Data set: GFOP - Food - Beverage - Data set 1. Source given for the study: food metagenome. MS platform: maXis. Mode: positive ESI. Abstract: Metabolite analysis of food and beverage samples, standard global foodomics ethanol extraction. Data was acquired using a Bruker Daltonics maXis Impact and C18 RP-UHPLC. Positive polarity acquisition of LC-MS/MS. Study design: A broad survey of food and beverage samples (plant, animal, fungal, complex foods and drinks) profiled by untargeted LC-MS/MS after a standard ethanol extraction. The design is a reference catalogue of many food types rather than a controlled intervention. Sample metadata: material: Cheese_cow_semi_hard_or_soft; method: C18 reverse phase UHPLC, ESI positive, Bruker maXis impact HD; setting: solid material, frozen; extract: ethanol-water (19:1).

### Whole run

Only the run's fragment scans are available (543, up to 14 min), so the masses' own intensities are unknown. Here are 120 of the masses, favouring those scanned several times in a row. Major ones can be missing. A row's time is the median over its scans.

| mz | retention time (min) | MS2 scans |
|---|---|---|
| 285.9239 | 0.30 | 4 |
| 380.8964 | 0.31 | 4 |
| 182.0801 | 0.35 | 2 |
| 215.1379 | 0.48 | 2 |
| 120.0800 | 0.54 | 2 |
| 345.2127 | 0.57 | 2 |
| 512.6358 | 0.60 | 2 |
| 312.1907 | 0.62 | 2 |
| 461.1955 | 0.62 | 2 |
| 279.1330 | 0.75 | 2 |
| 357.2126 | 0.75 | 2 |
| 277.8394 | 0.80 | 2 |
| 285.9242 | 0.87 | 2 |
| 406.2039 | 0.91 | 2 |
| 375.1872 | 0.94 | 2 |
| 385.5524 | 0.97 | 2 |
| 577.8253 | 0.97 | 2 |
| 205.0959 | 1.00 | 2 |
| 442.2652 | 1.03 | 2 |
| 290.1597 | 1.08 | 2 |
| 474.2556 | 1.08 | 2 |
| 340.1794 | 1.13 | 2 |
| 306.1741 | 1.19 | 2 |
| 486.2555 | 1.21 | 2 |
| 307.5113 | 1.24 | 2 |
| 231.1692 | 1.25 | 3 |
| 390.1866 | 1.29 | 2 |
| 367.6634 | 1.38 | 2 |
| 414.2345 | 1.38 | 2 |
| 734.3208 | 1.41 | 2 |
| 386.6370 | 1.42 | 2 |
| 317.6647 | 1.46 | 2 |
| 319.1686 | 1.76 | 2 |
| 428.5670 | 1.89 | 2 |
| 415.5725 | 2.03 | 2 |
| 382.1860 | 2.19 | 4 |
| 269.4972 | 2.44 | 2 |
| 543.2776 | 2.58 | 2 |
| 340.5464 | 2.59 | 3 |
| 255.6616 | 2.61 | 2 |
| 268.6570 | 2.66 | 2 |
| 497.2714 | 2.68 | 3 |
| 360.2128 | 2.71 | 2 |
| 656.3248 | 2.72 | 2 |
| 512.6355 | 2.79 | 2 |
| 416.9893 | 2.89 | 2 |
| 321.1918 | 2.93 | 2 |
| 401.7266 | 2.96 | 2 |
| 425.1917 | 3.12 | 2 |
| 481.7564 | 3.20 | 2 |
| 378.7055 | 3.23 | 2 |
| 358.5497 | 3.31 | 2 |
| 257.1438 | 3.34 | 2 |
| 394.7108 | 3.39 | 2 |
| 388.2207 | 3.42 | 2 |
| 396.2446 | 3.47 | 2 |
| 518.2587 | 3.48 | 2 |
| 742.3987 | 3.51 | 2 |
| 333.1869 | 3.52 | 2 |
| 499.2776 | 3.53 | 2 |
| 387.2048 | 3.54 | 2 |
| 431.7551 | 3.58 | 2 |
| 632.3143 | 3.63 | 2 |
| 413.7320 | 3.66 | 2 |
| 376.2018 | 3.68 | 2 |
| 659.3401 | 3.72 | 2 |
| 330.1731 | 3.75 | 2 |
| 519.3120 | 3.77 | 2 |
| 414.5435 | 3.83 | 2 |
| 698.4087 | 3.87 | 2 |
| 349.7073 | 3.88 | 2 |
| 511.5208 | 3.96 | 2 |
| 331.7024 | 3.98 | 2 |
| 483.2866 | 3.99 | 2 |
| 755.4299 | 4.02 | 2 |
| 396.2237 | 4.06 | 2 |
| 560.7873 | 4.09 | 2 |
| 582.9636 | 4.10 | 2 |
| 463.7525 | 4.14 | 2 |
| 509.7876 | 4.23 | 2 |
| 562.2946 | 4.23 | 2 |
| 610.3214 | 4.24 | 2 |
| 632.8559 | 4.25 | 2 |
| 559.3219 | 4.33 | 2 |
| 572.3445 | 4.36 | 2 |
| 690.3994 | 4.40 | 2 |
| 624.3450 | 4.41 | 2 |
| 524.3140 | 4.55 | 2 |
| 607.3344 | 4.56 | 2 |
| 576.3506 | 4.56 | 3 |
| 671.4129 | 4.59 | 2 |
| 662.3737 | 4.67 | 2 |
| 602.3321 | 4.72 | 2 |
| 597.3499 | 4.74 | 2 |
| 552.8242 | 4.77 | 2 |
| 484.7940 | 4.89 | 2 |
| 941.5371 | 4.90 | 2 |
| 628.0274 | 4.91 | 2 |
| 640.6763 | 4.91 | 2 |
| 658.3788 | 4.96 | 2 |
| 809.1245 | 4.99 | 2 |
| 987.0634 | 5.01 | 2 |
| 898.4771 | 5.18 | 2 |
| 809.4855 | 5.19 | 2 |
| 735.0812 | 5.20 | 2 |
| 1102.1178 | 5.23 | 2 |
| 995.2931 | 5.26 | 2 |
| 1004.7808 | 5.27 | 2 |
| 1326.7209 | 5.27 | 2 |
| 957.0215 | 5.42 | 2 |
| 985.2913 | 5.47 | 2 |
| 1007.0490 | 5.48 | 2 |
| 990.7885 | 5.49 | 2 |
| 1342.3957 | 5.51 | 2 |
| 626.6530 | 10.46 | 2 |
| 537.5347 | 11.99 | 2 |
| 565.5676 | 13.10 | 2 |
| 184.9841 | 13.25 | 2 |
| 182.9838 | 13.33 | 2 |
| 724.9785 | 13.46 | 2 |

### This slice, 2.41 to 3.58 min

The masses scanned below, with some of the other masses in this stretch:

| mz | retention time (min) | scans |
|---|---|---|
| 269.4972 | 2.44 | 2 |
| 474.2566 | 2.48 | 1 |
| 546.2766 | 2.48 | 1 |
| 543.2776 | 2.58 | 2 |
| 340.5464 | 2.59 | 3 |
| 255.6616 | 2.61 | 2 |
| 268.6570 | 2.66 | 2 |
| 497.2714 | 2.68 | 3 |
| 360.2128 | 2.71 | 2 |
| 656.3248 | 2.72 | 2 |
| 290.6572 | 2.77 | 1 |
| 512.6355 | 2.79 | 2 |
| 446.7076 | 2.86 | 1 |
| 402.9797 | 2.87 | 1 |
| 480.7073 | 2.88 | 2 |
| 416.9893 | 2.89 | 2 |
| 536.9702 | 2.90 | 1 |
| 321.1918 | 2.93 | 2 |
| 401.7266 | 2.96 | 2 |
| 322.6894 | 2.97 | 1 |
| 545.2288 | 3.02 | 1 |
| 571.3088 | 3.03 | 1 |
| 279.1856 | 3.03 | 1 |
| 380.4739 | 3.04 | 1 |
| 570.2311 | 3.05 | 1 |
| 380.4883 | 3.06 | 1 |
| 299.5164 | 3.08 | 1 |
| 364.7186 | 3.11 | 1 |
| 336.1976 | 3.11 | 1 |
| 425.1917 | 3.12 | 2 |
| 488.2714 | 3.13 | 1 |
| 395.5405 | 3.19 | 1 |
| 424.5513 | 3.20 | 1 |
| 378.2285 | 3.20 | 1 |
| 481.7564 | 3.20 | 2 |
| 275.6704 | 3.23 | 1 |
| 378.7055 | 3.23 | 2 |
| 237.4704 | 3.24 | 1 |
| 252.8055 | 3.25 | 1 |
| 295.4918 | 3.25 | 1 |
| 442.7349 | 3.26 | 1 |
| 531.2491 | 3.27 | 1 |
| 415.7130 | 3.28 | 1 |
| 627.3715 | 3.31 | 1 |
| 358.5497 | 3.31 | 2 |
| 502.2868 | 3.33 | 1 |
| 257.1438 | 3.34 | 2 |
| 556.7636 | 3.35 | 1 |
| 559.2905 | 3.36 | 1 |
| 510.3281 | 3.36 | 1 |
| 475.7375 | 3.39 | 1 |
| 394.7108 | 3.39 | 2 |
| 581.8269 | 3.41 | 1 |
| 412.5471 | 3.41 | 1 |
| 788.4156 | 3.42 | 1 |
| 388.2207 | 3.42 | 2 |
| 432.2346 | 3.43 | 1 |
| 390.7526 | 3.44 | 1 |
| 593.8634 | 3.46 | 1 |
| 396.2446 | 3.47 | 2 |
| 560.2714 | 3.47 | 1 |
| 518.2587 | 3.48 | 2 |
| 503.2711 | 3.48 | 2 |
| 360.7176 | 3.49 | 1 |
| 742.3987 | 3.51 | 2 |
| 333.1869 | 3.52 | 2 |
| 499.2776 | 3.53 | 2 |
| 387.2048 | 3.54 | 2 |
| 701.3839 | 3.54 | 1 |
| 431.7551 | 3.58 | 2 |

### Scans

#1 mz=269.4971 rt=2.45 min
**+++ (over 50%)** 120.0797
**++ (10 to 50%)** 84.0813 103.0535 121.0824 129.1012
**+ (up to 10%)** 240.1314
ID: Unknown.

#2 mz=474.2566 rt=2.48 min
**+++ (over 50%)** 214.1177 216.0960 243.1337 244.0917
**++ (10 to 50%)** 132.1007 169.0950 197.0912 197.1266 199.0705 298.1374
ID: Likely formula C20H35N5O8 ([M+H]+, ion C20H36N5O8+).
Peak formulas, by exact mass:
- 169.0950 C6H11N5O+•
- 197.0912 C9H13N2O3+
- 197.1266 C8H15N5O+•
- 199.0705 C8H11N2O4+
- 214.1177 C9H16N3O3+
- 243.1337 C11H19N2O4+
- 244.0917 C9H14N3O5+
Structure candidates for C20H35N5O8 [M+H]+, most likely first:
- CC(C)CC(NC(=O)C(CCC(=O)O)NC(=O)C(CC(N)=O)NC(=O)C(N)C(C)C)C(=O)O (in silico) 0.11
- CCC(C)C(NC(=O)C(CCC(=O)O)NC(=O)C(CC(N)=O)NC(=O)C(N)C(C)C)C(=O)O (in silico) 0.04
- something else 0.85

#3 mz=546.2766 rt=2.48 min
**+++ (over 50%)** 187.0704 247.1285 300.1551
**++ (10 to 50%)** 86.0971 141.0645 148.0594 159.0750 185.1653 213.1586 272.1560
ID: Likely formula C23H39N5O10 ([M+H]+, ion C23H40N5O10+).
Peak formulas, by exact mass:
- 86.0971 C5H12N+
- 185.1653 C10H21N2O+
- 187.0704 C7H11N2O4+
- 247.1285 C10H19N2O5+
- 272.1560 C7H22N5O6+
- 300.1551 C13H22N3O5+

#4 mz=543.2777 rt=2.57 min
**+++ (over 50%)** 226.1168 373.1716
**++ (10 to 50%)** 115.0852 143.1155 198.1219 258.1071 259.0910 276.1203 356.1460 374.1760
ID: Likely formula C23H38N6O9 ([M+H]+, ion C23H39N6O9+).
Peak formulas, by exact mass:
- 198.1219 C7H14N6O+•
- 356.1460 C15H22N3O7+
- 373.1716 C15H25N4O7+
Structure candidates for C23H38N6O9 [M+H]+, most likely first:
- CCC(C)C(NC(=O)CN)C(=O)N1CCCC1C(=O)NC(CCC(N)=O)C(=O)NC(CCC(=O)O)C(=O)O (in silico) 0.12
- CC(C)CC(NC(=O)CN)C(=O)N1CCCC1C(=O)NC(CCC(N)=O)C(=O)NC(CCC(=O)O)C(=O)O (in silico) 0.09
- something else 0.79

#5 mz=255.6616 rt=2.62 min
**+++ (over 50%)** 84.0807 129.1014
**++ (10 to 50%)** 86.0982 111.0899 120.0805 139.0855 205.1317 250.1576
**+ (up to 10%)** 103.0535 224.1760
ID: No annotation.

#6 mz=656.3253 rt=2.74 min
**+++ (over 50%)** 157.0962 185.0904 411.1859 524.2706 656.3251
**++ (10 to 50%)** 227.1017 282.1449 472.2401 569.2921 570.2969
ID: [M+H]+ of C28H45N7O11; a weak lead is CCC(C)C(NC(=O)C(CCC(=O)O)NC(=O)C1CCCN1C(=O)C1CCCN1C(=O)C(N)CO)C(=O)NC(CC(N)=O)C(=O)O or something close to it. Class: Polypeptides.
Peak formulas, by exact mass:
- 185.0904 C6H11N5O2+•
- 227.1017 C10H15N2O4+
- 472.2401 C20H34N5O8+
- 569.2921 C25H41N6O9+
- 656.3251 C28H46N7O11+ precursor
Structure candidates for C28H45N7O11 [M+H]+, most likely first:
- CCC(C)C(NC(=O)C(CCC(=O)O)NC(=O)C1CCCN1C(=O)C1CCCN1C(=O)C(N)CO)C(=O)NC(CC(N)=O)C(=O)O 0.28
- something else 0.72

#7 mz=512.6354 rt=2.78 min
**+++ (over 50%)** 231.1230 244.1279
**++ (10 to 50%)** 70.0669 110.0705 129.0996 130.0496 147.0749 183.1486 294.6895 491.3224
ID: Low-mass fragments fit 130.0496 C5H8NO3+, 110.0705 C5H8N3+.

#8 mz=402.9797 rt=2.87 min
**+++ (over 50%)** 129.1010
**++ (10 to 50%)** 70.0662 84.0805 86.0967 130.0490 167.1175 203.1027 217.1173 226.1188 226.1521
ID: Low-mass fragments fit 86.0967 C5H12N+, 84.0805 C5H10N+.

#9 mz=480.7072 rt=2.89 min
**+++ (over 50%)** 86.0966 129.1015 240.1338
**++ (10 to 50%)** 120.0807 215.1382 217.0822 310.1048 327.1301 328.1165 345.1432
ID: Low-mass fragments fit 120.0807 C8H10N+, 86.0966 C5H12N+.

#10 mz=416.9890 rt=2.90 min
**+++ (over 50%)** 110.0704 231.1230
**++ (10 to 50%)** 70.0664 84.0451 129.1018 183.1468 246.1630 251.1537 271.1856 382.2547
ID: Low-mass fragments fit 84.0451 C4H6NO+.

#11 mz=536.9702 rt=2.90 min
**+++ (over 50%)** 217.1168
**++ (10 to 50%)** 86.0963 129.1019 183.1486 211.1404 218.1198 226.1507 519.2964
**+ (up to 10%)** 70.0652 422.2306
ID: Low-mass fragments fit 86.0963 C5H12N+, 70.0652 C4H8N+.

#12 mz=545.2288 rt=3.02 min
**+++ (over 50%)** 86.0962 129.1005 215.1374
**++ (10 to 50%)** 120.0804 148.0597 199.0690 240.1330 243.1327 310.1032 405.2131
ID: Low-mass fragments fit 120.0804 C8H10N+, 86.0962 C5H12N+.

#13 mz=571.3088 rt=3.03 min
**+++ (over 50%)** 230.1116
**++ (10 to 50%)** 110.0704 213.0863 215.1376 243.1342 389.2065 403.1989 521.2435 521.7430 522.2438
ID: Likely formula C25H42N6O9 ([M+H]+, ion C25H43N6O9+). Class: Polypeptides. A better scan would help confirm this.
Peak formulas, by exact mass:
- 110.0704 C5H8N3+
- 213.0863 C9H13N2O4+
- 230.1116 C7H14N6O3+•
- 389.2065 C21H29N2O5+
Structure candidates for C25H42N6O9 [M+H]+, most likely first:
- CCC(C)C(NC(=O)C(N)CCC(=O)O)C(=O)NC(C(=O)N1CCCC1C(=O)NC(CC(N)=O)C(=O)O)C(C)C 0.44
- something else 0.56

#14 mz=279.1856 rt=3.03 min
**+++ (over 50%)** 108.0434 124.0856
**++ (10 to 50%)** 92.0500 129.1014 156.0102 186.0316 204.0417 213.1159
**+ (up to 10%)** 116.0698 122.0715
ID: Low-mass fragments fit 116.0698 C5H10NO2+, 92.0500 C6H6N+.

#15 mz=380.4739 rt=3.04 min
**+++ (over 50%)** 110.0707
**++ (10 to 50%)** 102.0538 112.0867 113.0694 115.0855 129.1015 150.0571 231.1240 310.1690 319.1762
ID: Low-mass fragments fit 115.0855 C5H11N2O+, 112.0867 C5H10N3+, 110.0707 C5H8N3+.

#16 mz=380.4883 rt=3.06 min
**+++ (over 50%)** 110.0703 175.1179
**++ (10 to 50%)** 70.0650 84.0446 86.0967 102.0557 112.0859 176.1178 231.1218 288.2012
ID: Low-mass fragments fit 102.0557 C4H8NO2+, 86.0967 C5H12N+, 84.0446 C4H6NO+, 70.0650 C4H8N+.

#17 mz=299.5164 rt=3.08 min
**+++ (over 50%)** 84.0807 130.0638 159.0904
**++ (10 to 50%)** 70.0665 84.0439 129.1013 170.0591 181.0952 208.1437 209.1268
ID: Low-mass fragments fit 84.0807 C5H10N+, 84.0439 C4H6NO+.

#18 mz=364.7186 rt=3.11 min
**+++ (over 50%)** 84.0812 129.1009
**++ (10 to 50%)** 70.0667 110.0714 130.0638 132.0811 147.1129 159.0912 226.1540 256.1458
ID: Low-mass fragments fit 159.0912 C10H11N2+, 132.0811 C9H10N+, 84.0812 C5H10N+.

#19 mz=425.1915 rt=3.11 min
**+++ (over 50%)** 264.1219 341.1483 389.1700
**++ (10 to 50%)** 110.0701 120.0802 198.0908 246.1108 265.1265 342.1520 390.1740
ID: Likely formula C20H28N2O8 ([M+H]+, ion C20H29N2O8+).
Peak formulas, by exact mass:
- 120.0802 C8H10N+
- 198.0908 C13H12NO+
- 264.1219 C14H18NO4+
- 341.1483 C19H21N2O4+
- 389.1700 C20H25N2O6+
Structure candidates for C20H28N2O8 [M+H]+, most likely first:
- O=C(CNC(Cc1ccccc1)C(=O)N1CCCC1C(=O)O)C(O)C(O)C(O)CO (in silico) 0.13
- O=C(O)C1CCCN1C(=O)C(Cc1ccccc1)NCC1(O)OC(CO)C(O)C1O (in silico) 0.04
- something else 0.83

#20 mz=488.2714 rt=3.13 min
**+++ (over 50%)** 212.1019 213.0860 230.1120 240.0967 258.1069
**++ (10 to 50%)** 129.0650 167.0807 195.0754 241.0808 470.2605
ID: Likely formula C21H37N5O8 ([M+H]+, ion C21H38N5O8+).
Peak formulas, by exact mass:
- 129.0650 C5H9N2O2+
- 167.0807 C8H11N2O2+
- 212.1019 C9H14N3O3+
- 213.0860 C9H13N2O4+
- 230.1120 C9H16N3O4+
- 240.0967 C10H14N3O4+
- 241.0808 C10H13N2O5+
- 258.1069 C10H16N3O5+
- 470.2605 C21H36N5O7+
Structure candidates for C21H37N5O8 [M+H]+, most likely first:
- CC(C)CC(NC(=O)C(NC(=O)C(CCC(=O)O)NC(=O)C(N)CCC(N)=O)C(C)C)C(=O)O (in silico) 0.08
- CCC(C)C(NC(=O)C(NC(=O)C(CCC(=O)O)NC(=O)C(N)CCC(N)=O)C(C)C)C(=O)O (in silico) 0.05
- something else 0.87

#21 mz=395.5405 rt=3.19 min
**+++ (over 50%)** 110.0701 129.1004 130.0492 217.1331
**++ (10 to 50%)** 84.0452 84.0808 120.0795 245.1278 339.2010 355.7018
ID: Low-mass fragments fit 130.0492 C5H8NO3+, 84.0808 C5H10N+, 84.0452 C4H6NO+.

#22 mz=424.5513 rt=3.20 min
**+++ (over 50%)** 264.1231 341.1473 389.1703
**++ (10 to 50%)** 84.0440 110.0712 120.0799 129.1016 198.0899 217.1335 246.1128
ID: Low-mass fragments fit 84.0440 C4H6NO+.

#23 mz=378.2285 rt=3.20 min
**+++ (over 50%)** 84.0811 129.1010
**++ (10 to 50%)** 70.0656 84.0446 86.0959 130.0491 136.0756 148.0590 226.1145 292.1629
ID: Low-mass fragments fit 130.0491 C5H8NO3+, 86.0959 C5H12N+, 84.0811 C5H10N+, 84.0446 C4H6NO+, 70.0656 C4H8N+.

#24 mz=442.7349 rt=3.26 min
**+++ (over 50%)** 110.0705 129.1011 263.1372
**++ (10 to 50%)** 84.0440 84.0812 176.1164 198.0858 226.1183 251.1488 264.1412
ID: Low-mass fragments fit 110.0705 C5H8N3+, 84.0812 C5H10N+, 84.0440 C4H6NO+.

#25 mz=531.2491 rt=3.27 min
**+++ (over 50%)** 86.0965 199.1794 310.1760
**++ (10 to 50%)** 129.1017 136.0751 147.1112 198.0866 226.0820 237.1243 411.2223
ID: Low-mass fragments fit 86.0965 C5H12N+.

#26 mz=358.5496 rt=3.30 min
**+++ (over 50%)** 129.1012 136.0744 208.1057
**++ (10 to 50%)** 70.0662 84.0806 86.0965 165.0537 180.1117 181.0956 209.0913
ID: Low-mass fragments fit 86.0965 C5H12N+, 84.0806 C5H10N+, 70.0662 C4H8N+.

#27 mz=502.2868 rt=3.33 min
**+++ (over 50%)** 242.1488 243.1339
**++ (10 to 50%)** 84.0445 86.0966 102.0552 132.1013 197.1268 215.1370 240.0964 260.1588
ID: Composition C22H40N5O8+; not identified further.
Peak formulas, by exact mass:
- 84.0445 C4H6NO+
- 86.0966 C5H12N+
- 102.0552 C4H8NO2+
- 132.1013 C6H14NO2+
- 197.1268 C8H15N5O+•
- 240.0964 C10H14N3O4+
- 242.1488 C11H20N3O3+
- 243.1339 C11H19N2O4+
- 260.1588 C11H22N3O4+

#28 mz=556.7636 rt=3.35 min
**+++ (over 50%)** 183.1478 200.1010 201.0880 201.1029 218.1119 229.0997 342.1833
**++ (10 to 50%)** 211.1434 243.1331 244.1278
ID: Not annotated.

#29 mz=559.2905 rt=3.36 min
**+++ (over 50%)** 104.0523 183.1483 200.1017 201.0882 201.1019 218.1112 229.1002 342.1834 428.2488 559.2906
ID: Likely formula C24H42N6O7S ([M+H]+, ion C24H43N6O7S+). Class: Polypeptides.
Peak formulas, by exact mass:
- 104.0523 C4H10NS+
- 183.1483 C10H19N2O+
- 201.1019 C12H13N2O+
- 342.1834 C16H28N3O3S+
- 559.2906 C24H43N6O7S+ precursor
Structure candidates for C24H42N6O7S [M+H]+, most likely first:
- CCC(C)C(NC(=O)C1CCCN1C(=O)C(N)CCSC)C(=O)NC(CCC(N)=O)C(=O)NC(C)C(=O)O 0.29
- CSCCC(N)C(=O)N1CCCC1C(=O)NC(CC(C)C)C(=O)NC(CCC(N)=O)C(=O)NC(C)C(=O)O (in silico) 0.05
- something else 0.66

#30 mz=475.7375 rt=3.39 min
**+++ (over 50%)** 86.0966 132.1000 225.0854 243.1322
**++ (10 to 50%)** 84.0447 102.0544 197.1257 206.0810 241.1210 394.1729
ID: Low-mass fragments fit 102.0544 C4H8NO2+, 86.0966 C5H12N+, 84.0447 C4H6NO+.

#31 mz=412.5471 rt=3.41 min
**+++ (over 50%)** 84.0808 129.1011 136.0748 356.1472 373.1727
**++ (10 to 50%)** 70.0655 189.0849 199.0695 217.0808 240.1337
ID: Low-mass fragments fit 84.0808 C5H10N+, 70.0655 C4H8N+.

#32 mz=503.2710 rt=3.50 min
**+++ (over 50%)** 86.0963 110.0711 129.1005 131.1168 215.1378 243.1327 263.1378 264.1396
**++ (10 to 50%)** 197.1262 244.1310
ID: Likely formula C22H38N4O9 ([M+H]+, ion C22H39N4O9+).
Peak formulas, by exact mass:
- 86.0963 C5H12N+
- 110.0711 C5H8N3+
- 215.1378 C10H19N2O3+
- 243.1327 C11H19N2O4+
- 263.1378 C14H19N2O3+
- 264.1396 C18H18NO+
Structure candidates for C22H38N4O9 [M+H]+, most likely first:
- CC(C)CC(N)C(=O)NC(CCC(=O)O)C(=O)NC(CCC(=O)O)C(=O)NC(CC(C)C)C(=O)O 0.20
- CCC(C)C(NC(=O)C(CCC(=O)O)NC(=O)C(CCC(=O)O)NC(=O)C(N)CC(C)C)C(=O)O (in silico) 0.03
- something else 0.77

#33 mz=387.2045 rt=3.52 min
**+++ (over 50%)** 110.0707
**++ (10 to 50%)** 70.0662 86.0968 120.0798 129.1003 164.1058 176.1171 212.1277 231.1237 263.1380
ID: Low-mass fragments fit 110.0707 C5H8N3+, 86.0968 C5H12N+, 70.0662 C4H8N+.

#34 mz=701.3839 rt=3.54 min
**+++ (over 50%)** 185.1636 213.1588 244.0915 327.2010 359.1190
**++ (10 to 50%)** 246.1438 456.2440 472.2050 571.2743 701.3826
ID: Likely formula C30H52N8O11 ([M+H]+, ion C30H53N8O11+). Class: Carboxylic acids and derivatives.
Peak formulas, by exact mass:
- 213.1588 C11H21N2O2+
- 246.1438 C10H20N3O4+
- 472.2050 C19H30N5O9+
- 701.3826 C30H53N8O11+ precursor

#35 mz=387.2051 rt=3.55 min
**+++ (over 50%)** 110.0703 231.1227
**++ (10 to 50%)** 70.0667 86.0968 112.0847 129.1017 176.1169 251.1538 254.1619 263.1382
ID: Low-mass fragments fit 86.0968 C5H12N+.

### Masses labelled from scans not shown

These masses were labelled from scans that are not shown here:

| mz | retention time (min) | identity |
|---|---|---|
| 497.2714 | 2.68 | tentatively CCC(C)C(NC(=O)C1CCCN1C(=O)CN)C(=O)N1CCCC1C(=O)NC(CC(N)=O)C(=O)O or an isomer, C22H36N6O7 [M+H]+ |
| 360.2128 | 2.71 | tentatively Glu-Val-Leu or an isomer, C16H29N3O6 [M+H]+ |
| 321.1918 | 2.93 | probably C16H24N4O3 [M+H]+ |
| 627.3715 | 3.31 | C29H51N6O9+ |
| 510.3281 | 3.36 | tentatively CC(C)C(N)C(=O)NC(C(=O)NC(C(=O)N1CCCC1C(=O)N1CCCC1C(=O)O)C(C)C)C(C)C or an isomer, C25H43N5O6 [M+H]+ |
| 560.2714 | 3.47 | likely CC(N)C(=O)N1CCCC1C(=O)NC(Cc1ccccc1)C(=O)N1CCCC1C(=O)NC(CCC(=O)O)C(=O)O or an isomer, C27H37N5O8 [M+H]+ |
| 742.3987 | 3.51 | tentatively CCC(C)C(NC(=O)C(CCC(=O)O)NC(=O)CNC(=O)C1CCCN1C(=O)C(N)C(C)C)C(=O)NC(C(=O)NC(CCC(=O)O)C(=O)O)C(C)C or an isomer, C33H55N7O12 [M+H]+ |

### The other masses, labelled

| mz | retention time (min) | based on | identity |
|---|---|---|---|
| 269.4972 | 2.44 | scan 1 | unassigned |
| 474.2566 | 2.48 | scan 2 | probably C20H35N5O8 [M+H]+ |
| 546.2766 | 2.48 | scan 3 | probably C23H39N5O10 [M+H]+ |
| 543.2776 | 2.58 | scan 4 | probably C23H38N6O9 [M+H]+ |
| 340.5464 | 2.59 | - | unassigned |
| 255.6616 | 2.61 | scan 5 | unassigned |
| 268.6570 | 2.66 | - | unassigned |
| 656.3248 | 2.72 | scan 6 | tentatively CCC(C)C(NC(=O)C(CCC(=O)O)NC(=O)C1CCCN1C(=O)C1CCCN1C(=O)C(N)CO)C(=O)NC(CC(N)=O)C(=O)O or an isomer, C28H45N7O11 [M+H]+ |
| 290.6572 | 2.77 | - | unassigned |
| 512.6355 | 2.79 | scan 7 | unassigned |
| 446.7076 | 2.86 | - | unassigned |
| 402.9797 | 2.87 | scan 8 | unassigned |
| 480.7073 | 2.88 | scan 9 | unassigned |
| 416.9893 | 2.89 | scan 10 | unassigned |
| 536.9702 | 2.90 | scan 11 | unassigned |
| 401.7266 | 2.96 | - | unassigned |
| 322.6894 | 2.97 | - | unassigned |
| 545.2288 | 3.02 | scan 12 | unassigned |
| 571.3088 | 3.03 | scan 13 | probably C25H42N6O9 [M+H]+ |
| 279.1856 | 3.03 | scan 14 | unassigned |
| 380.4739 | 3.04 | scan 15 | unassigned |
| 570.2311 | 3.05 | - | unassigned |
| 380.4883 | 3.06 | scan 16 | unassigned |
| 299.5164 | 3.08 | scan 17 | unassigned |
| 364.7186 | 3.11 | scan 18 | unassigned |
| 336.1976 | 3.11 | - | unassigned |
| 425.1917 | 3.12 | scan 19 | probably C20H28N2O8 [M+H]+ |
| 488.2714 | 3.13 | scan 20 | probably C21H37N5O8 [M+H]+ |
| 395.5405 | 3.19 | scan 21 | unassigned |
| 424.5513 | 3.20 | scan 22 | unassigned |
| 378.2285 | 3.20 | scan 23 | unassigned |
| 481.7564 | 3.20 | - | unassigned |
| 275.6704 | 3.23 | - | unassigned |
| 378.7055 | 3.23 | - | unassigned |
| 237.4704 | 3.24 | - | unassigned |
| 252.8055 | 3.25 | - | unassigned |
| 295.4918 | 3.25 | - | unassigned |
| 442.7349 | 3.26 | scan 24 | unassigned |
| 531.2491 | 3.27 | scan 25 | unassigned |
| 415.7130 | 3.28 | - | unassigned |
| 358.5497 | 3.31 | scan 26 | unassigned |
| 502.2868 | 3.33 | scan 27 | C22H40N5O8+ |
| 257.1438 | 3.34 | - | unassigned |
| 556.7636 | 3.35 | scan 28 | unassigned |
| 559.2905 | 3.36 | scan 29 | probably C24H42N6O7S [M+H]+ |
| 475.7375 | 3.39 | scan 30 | unassigned |
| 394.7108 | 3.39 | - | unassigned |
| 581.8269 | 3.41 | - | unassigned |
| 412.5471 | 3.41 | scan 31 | unassigned |
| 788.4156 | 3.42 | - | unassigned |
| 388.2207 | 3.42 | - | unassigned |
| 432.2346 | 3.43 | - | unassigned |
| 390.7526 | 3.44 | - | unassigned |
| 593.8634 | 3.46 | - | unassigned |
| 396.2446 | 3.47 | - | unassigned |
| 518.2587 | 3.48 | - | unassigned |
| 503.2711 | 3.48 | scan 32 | probably C22H38N4O9 [M+H]+ |
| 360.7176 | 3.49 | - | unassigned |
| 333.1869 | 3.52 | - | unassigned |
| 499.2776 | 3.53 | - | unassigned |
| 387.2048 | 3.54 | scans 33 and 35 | unassigned |
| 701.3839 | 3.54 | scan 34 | probably C30H52N8O11 [M+H]+ |
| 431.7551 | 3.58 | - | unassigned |